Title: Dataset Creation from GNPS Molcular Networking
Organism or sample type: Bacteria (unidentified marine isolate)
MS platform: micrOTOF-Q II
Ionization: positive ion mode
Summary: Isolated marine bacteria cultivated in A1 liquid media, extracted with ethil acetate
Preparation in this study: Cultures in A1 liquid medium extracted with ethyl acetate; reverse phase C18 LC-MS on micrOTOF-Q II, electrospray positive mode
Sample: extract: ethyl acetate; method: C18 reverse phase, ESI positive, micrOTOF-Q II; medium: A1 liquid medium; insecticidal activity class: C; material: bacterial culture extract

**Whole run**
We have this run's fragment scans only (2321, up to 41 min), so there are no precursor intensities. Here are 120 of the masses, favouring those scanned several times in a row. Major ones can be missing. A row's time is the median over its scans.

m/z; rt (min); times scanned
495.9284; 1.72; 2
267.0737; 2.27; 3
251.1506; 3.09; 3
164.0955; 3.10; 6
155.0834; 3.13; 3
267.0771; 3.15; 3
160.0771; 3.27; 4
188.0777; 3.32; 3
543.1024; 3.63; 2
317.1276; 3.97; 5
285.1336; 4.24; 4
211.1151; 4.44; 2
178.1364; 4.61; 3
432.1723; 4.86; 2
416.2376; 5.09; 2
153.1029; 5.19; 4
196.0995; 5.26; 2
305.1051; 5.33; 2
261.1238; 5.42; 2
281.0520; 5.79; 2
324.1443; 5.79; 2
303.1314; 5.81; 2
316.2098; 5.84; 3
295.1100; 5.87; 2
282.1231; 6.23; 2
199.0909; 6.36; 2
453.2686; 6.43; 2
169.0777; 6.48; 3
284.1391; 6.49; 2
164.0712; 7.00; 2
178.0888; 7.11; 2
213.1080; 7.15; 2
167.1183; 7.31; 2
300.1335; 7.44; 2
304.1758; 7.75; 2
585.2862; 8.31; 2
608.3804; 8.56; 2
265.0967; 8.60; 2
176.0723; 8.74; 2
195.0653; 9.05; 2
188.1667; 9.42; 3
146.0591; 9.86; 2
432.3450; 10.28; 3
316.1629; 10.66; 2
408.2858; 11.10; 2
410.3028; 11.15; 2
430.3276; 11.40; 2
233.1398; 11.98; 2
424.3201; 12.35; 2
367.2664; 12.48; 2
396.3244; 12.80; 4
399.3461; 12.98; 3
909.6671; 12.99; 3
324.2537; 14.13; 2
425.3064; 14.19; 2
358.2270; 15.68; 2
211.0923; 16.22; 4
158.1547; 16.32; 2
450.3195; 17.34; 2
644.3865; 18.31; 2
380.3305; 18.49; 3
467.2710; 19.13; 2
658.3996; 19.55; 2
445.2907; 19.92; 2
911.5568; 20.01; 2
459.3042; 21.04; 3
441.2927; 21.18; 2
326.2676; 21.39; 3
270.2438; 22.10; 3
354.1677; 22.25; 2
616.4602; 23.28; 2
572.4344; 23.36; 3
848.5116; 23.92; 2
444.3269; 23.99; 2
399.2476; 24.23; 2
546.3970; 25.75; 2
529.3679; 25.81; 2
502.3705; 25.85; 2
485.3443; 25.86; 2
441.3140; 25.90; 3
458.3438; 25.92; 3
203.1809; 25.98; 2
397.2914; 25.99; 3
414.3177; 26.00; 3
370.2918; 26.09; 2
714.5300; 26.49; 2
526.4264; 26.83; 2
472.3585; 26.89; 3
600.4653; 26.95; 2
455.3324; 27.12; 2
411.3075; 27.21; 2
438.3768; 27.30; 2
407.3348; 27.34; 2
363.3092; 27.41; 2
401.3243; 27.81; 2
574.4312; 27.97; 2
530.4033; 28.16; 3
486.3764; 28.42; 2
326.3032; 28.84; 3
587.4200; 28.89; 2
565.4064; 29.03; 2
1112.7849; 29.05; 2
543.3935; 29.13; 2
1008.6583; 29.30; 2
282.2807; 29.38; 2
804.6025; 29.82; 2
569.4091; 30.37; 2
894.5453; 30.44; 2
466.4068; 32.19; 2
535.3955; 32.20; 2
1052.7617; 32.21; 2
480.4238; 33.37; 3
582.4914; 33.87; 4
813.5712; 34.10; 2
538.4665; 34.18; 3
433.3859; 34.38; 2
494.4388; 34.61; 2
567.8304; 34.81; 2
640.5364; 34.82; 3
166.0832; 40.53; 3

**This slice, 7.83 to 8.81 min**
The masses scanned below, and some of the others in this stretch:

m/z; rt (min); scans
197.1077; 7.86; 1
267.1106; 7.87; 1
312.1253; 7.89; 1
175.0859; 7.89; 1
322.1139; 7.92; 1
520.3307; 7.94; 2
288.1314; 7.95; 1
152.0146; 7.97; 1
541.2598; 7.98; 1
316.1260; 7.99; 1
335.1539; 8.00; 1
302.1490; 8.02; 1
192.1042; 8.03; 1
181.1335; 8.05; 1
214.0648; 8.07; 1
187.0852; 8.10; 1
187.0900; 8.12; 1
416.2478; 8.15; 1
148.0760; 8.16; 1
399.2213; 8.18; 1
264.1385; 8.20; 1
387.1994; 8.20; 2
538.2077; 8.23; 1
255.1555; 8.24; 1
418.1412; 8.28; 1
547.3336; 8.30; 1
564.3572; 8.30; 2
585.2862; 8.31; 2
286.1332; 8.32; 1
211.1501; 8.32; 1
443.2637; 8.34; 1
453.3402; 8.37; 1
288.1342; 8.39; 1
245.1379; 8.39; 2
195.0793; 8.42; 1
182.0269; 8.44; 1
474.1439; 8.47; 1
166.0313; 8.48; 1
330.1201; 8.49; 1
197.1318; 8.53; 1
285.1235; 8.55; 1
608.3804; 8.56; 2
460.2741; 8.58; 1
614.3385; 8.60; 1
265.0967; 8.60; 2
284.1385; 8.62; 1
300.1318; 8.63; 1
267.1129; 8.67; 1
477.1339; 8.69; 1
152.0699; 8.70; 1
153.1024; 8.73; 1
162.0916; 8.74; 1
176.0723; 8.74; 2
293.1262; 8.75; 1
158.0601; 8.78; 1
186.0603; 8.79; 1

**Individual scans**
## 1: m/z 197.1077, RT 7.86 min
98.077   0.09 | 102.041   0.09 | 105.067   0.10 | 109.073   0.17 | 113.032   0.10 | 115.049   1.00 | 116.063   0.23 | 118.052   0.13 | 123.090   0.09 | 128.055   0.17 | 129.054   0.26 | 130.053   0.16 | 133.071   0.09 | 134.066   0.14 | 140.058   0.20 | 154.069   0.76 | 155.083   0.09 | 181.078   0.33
Tentative composition C13H13N2+. A better scan would help confirm this. Some main peaks are unassigned, so the spectrum may be mixed.

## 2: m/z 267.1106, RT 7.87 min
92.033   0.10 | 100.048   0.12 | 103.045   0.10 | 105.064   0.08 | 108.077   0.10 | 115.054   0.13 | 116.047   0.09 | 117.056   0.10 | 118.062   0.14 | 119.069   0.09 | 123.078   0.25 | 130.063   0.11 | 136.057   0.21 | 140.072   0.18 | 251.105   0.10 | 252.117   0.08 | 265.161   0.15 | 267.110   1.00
By mass alone: 140.072 C7H10NO2+, 119.069 C5H11O3+, 105.064 C3H9N2O2+, 100.048 C3H6N3O+. Tentative formulas, best first: C11H15N4O4+, score 0.11. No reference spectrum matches.

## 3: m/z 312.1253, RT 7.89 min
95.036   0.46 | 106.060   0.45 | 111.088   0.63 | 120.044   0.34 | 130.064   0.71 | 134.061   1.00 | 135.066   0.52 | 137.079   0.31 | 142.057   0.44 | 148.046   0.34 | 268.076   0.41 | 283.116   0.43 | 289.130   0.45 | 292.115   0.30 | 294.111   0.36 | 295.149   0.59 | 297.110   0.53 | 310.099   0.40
Losses from the precursor: H2O to 294.111. No confident formula. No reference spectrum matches.

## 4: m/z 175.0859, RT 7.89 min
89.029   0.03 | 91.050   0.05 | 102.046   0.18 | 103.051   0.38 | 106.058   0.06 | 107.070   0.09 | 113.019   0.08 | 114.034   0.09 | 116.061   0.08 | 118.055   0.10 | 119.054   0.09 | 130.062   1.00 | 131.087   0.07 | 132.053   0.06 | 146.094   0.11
Ion formula C10H11N2O+; adduct and structure open. A better scan would help confirm this. Some main peaks are unassigned, so the spectrum may be mixed.

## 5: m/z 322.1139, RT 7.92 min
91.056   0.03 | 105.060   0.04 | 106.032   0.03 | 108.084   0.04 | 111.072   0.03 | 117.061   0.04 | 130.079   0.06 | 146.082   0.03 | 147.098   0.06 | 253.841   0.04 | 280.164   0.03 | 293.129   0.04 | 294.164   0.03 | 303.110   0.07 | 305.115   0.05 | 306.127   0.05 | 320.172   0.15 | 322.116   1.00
Losses from the precursor: C6H8O6 to 146.082. No confident formula. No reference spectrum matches.

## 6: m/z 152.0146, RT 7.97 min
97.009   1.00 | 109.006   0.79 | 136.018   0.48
Tentative composition C5H7NNaOS+.
Possible structures for C5H7NOS [M+Na]+ (probability): 18% Goitrin, C=CC1CNC(=S)O1 | 82% not listed
Peak assignments: 109.006 = C4H6NaS+ (loss of HNCO)

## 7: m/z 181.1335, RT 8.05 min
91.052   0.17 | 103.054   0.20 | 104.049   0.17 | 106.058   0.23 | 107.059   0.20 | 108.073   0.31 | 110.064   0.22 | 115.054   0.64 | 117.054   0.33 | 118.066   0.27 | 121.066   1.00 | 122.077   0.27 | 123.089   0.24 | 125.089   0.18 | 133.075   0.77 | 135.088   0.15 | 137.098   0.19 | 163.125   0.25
Tentative composition C10H17N2O+. Some main peaks are unassigned, so the spectrum may be mixed.

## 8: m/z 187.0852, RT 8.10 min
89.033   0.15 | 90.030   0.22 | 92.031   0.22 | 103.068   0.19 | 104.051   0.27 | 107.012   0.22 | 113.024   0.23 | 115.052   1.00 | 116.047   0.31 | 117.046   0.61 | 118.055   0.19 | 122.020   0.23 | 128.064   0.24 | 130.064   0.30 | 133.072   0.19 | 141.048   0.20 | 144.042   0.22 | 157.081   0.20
By mass alone: 113.024 C5H5O3+. No confident formula. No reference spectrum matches.

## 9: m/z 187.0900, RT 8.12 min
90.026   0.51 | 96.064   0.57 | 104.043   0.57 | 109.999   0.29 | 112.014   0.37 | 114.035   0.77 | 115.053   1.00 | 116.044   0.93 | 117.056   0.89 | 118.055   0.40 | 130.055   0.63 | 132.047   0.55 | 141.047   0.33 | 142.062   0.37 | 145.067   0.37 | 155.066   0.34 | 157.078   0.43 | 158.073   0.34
Losses from the precursor: CH2O to 157.078, C2H6O to 141.047. No confident formula. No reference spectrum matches.

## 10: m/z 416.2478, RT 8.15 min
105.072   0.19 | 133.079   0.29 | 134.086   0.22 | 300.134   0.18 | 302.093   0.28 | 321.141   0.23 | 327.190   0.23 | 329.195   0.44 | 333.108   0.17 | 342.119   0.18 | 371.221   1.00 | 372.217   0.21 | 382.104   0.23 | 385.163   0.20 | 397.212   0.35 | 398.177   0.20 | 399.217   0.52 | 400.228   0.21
Losses from the precursor: NH3 to 399.217, CH3NO to 371.221. No confident formula. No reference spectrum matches.

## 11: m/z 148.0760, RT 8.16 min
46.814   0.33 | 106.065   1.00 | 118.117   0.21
Tentative composition C9H10NO+. This ion alone may not settle the call.
Peak assignments: 106.065 = C7H8N+ (loss of C2H2O)

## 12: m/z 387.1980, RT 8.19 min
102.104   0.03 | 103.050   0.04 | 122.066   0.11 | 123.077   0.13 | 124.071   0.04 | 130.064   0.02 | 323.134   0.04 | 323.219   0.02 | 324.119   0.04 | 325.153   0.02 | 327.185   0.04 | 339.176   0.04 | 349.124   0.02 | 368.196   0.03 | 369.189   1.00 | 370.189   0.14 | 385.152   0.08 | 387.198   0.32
No confident formula. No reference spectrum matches.

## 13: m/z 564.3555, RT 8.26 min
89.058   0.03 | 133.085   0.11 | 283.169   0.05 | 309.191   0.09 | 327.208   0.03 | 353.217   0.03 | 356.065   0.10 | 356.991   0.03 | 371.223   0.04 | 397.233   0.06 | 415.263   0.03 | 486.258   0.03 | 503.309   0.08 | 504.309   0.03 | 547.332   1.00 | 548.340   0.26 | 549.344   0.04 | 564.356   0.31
[M+NH4]+ of C24H50O13, probably dodecaethylene glycol, OCCOCCOCCOCCOCCOCCOCCOCCOCCOCCOCCOCCO.
Possible structures for C24H50O13 [M+NH4]+ (probability): 77% dodecaethylene glycol, OCCOCCOCCOCCOCCOCCOCCOCCOCCOCCOCCOCCO | 23% not listed
Peak assignments: 564.356 = C24H54NO13+ (precursor) | 547.332 = C24H51O13+ (loss of NH3) | 503.309 = C22H47O12+ (*OCCOCCOCCOCCOCCOCCOCCOCCOCCOCCOCCO) | 309.191 = C14H29O7+ (*CCOCCOCCOCCOCCOCCOCCO) | 283.169 = C19H23O2+ | 133.085 = C6H13O3+ (*CCOCCOCCO)

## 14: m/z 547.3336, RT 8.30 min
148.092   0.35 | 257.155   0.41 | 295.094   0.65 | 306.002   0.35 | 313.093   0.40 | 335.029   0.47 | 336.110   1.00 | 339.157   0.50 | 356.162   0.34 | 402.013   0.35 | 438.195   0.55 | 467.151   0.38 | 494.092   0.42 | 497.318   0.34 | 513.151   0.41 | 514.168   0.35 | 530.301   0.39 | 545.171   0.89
Appears at about the same time as scan 13, and together they fit one molecule, C24H50O13, as [M+NH4]+ there and [M+H]+ here. That would make the ion C24H51O13+.

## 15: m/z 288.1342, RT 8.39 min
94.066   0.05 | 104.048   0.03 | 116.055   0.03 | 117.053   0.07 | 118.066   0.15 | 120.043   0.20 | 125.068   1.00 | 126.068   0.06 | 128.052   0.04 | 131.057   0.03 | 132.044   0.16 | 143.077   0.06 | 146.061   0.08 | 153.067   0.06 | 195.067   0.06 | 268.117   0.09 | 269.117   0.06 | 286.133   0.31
Tentative composition C15H18N3O3+. Some main peaks are unassigned, so the spectrum may be mixed.

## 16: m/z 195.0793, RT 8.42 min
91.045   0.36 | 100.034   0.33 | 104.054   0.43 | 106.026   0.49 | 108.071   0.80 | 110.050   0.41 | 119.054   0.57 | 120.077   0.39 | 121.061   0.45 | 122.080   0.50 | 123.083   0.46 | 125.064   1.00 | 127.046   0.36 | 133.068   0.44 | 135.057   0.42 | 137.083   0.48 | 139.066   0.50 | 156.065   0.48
Losses from the precursor: C2H4O2 to 135.057. By mass alone: 122.080 C4H12NO3+. No confident formula. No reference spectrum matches.

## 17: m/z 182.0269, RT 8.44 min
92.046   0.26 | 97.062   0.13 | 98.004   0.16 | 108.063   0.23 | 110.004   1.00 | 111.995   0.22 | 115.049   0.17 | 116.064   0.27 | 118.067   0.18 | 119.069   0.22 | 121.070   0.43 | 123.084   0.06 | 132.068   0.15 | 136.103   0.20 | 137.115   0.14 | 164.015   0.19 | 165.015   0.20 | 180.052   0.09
Losses from the precursor: H2O to 164.015. No confident formula. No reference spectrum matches.

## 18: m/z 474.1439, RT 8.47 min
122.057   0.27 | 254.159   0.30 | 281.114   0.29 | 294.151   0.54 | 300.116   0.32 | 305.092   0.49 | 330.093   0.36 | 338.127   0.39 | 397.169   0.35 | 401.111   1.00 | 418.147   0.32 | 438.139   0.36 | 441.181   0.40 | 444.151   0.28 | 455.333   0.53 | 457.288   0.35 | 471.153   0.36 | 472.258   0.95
No confident formula. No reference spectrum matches.

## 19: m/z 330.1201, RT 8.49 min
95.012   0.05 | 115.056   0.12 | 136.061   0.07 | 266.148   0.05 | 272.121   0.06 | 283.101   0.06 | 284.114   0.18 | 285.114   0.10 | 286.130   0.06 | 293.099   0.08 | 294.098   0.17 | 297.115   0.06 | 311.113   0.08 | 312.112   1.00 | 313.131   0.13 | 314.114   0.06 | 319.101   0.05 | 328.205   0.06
Losses from the precursor: 2 H2O to 294.098, CH2O2 to 284.114. Tentative formulas, best first: C20H16N3O2+, score 0.18. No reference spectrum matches.

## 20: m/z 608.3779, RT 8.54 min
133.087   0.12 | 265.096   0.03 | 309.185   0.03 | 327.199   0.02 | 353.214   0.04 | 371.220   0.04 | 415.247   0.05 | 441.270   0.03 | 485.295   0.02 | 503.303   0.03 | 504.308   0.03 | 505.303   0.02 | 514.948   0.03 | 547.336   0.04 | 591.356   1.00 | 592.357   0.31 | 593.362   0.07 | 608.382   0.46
[M+NH4]+ of C26H54O14, probably HO-PEG13-OH, OCCOCCOCCOCCOCCOCCOCCOCCOCCOCCOCCOCCOCCO.
Possible structures for C26H54O14 [M+NH4]+ (probability): 73% HO-PEG13-OH, OCCOCCOCCOCCOCCOCCOCCOCCOCCOCCOCCOCCOCCO | 27% not listed
Peak assignments: 608.382 = C26H58NO14+ (precursor) | 591.356 = C26H55O14+ (loss of NH3) | 547.336 = C24H51O13+ (*OCCOCCOCCOCCOCCOCCOCCOCCOCCOCCOCCOCCO) | 415.247 = C18H39O10+ (*OCCOCCOCCOCCOCCOCCOCCOCCOCCO) | 133.087 = C6H13O3+ (*CCOCCOCCO)

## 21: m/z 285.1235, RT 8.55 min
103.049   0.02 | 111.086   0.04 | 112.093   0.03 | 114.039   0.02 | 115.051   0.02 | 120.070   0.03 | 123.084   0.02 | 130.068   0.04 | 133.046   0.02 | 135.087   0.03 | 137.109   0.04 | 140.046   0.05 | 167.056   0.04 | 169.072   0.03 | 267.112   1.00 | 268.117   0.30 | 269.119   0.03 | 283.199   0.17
Ion C16H17N2O3+, likely [M+H]+ of C16H16N2O3; structure open.
Possible structures for C16H16N2O3 [M+H]+ (probability): 37% CC1OC(=O)C2=C1N1CCc3ccccc3C1CC2=NO | 63% not listed
Peak assignments: 267.112 = C16H15N2O2+ (loss of H2O) | 137.109 = C8H13N2+ (loss of C8H4O3)

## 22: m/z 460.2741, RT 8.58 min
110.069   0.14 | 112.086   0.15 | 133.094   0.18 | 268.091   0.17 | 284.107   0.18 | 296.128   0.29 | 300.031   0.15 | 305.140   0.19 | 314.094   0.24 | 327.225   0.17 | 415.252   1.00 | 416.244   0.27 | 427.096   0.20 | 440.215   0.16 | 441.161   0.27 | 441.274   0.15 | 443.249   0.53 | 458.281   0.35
Losses from the precursor: CH3NO to 415.252. No confident formula. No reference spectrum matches.

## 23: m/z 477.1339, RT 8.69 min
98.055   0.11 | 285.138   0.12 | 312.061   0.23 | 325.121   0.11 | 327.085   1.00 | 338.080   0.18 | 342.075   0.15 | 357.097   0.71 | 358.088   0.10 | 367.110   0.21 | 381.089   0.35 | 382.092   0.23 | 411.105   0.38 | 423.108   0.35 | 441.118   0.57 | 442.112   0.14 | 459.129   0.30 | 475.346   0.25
Ion C23H25O11+, likely [M+H]+ of C23H24O11; structure open. A better scan would help confirm this.
Peak assignments: 459.129 = C23H23O10+ (loss of H2O) | 441.118 = C23H21O9+ (loss of 2 H2O) | 423.108 = C23H19O8+ (loss of 3 H2O) | 411.105 = C22H19O8+ | 357.097 = C19H17O7+ (loss of C4H8O4) | 327.085 = C18H15O6+ (loss of C5H10O5)

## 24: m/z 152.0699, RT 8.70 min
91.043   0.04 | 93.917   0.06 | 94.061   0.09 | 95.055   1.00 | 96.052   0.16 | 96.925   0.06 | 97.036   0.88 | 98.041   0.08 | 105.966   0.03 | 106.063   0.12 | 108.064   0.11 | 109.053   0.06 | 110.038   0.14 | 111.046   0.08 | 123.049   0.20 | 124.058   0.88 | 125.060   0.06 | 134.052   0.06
Tentative composition C8H10NO2+. A better scan would help confirm this. Some main peaks are unassigned, so the spectrum may be mixed.

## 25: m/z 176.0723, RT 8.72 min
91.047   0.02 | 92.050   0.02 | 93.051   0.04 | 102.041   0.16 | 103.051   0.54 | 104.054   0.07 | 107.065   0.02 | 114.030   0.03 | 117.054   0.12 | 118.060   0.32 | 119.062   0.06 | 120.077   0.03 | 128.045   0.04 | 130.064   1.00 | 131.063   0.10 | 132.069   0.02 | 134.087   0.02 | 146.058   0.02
Tentative composition C10H10NO2+. A better scan would help confirm this. Some main peaks are unassigned, so the spectrum may be mixed.

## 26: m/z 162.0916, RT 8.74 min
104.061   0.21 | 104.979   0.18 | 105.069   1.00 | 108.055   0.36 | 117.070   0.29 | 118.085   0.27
Ion formula C10H12NO+; adduct and structure open.
Peak assignments: 117.070 = C9H9+ (loss of CH3NO) | 105.069 = C8H9+ (loss of C2H3NO)

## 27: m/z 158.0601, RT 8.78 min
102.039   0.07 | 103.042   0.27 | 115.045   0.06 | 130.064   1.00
Ion C10H8NO+, likely [M+H]+ of C10H7NO; structure open.
Possible structures (probability): 16% Indole-3-acetic acid, O=C(O)Cc1c[nH]c2ccccc12 as [M+H-H2O]+ | 6% cyclohepta[b]pyridin-9-one, O=c1ccccc2cccnc12 as [M+H]+ | 78% not listed
Peak assignments: 130.064 = C9H8N+ (loss of CO)

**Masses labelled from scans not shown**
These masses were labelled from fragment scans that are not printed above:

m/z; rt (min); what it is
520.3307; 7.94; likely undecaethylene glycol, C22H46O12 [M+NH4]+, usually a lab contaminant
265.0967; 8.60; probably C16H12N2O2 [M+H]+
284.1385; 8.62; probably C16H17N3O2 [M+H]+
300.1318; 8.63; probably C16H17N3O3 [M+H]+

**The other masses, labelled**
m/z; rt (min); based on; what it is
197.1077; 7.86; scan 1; tentatively C13H13N2+ (the spectrum may be mixed)
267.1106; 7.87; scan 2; unknown
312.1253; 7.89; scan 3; unknown
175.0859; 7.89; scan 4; probably C10H11N2O+ (the spectrum may be mixed)
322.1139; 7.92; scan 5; unknown
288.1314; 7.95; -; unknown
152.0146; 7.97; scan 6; tentatively C5H7NNaOS+
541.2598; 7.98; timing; probably [M+K]+ of the molecule that gives 520.3307 (likely undecaethylene glycol), usually a lab contaminant
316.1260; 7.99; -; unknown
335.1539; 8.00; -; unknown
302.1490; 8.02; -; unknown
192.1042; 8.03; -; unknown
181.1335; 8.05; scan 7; tentatively C10H17N2O+ (the spectrum may be mixed)
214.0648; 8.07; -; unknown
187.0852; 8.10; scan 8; unknown
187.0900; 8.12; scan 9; unknown
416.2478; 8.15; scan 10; unknown
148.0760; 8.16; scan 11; tentatively C9H10NO+
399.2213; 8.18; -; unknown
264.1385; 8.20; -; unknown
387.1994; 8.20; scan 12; unknown
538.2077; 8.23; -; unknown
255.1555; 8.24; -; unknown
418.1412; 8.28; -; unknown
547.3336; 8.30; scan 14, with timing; probably [M+H]+ of the molecule that gives 564.3572 (likely dodecaethylene glycol), usually a lab contaminant
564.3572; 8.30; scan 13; likely dodecaethylene glycol, C24H50O13 [M+NH4]+, usually a lab contaminant
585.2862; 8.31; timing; probably [M+K]+ of the molecule that gives 564.3572 (likely dodecaethylene glycol), usually a lab contaminant
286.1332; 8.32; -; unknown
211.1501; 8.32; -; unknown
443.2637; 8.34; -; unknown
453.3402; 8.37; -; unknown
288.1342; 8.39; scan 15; tentatively C15H18N3O3+ (the spectrum may be mixed)
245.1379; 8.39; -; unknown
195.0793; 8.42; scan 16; unknown
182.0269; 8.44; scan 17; unknown
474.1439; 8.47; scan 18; unknown
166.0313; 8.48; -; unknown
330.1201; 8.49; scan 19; unknown
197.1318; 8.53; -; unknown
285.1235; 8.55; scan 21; probably C16H16N2O3 [M+H]+
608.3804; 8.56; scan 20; likely HO-PEG13-OH, C26H54O14 [M+NH4]+, usually a lab contaminant
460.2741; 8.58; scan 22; unknown
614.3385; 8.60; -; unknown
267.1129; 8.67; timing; probably [M+H-NH3]+ of the molecule that gives 284.1385 (C16H17N3O2)
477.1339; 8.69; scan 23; probably C23H24O11 [M+H]+
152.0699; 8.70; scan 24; tentatively C8H10NO2+ (the spectrum may be mixed)
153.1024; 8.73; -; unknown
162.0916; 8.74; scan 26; C10H12NO+
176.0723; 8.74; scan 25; tentatively C10H10NO2+ (the spectrum may be mixed)
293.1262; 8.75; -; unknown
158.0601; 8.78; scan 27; probably C10H7NO [M+H]+
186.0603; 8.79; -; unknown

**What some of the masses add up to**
- At 7.94 min, 2 masses probably come from one molecule, likely undecaethylene glycol (C22H46O12), usually a lab contaminant: 520.3307 [M+NH4]+ and 541.2598 [M+K]+.
- At 8.30 min, 3 masses probably come from one molecule, likely dodecaethylene glycol (C24H50O13), usually a lab contaminant: 564.3572 [M+NH4]+, 547.3336 [M+H]+ and 585.2862 [M+K]+.
- At 8.62 min, 2 masses probably come from one molecule, C16H17N3O2: 284.1385 [M+H]+ and 267.1129 [M+H-NH3]+.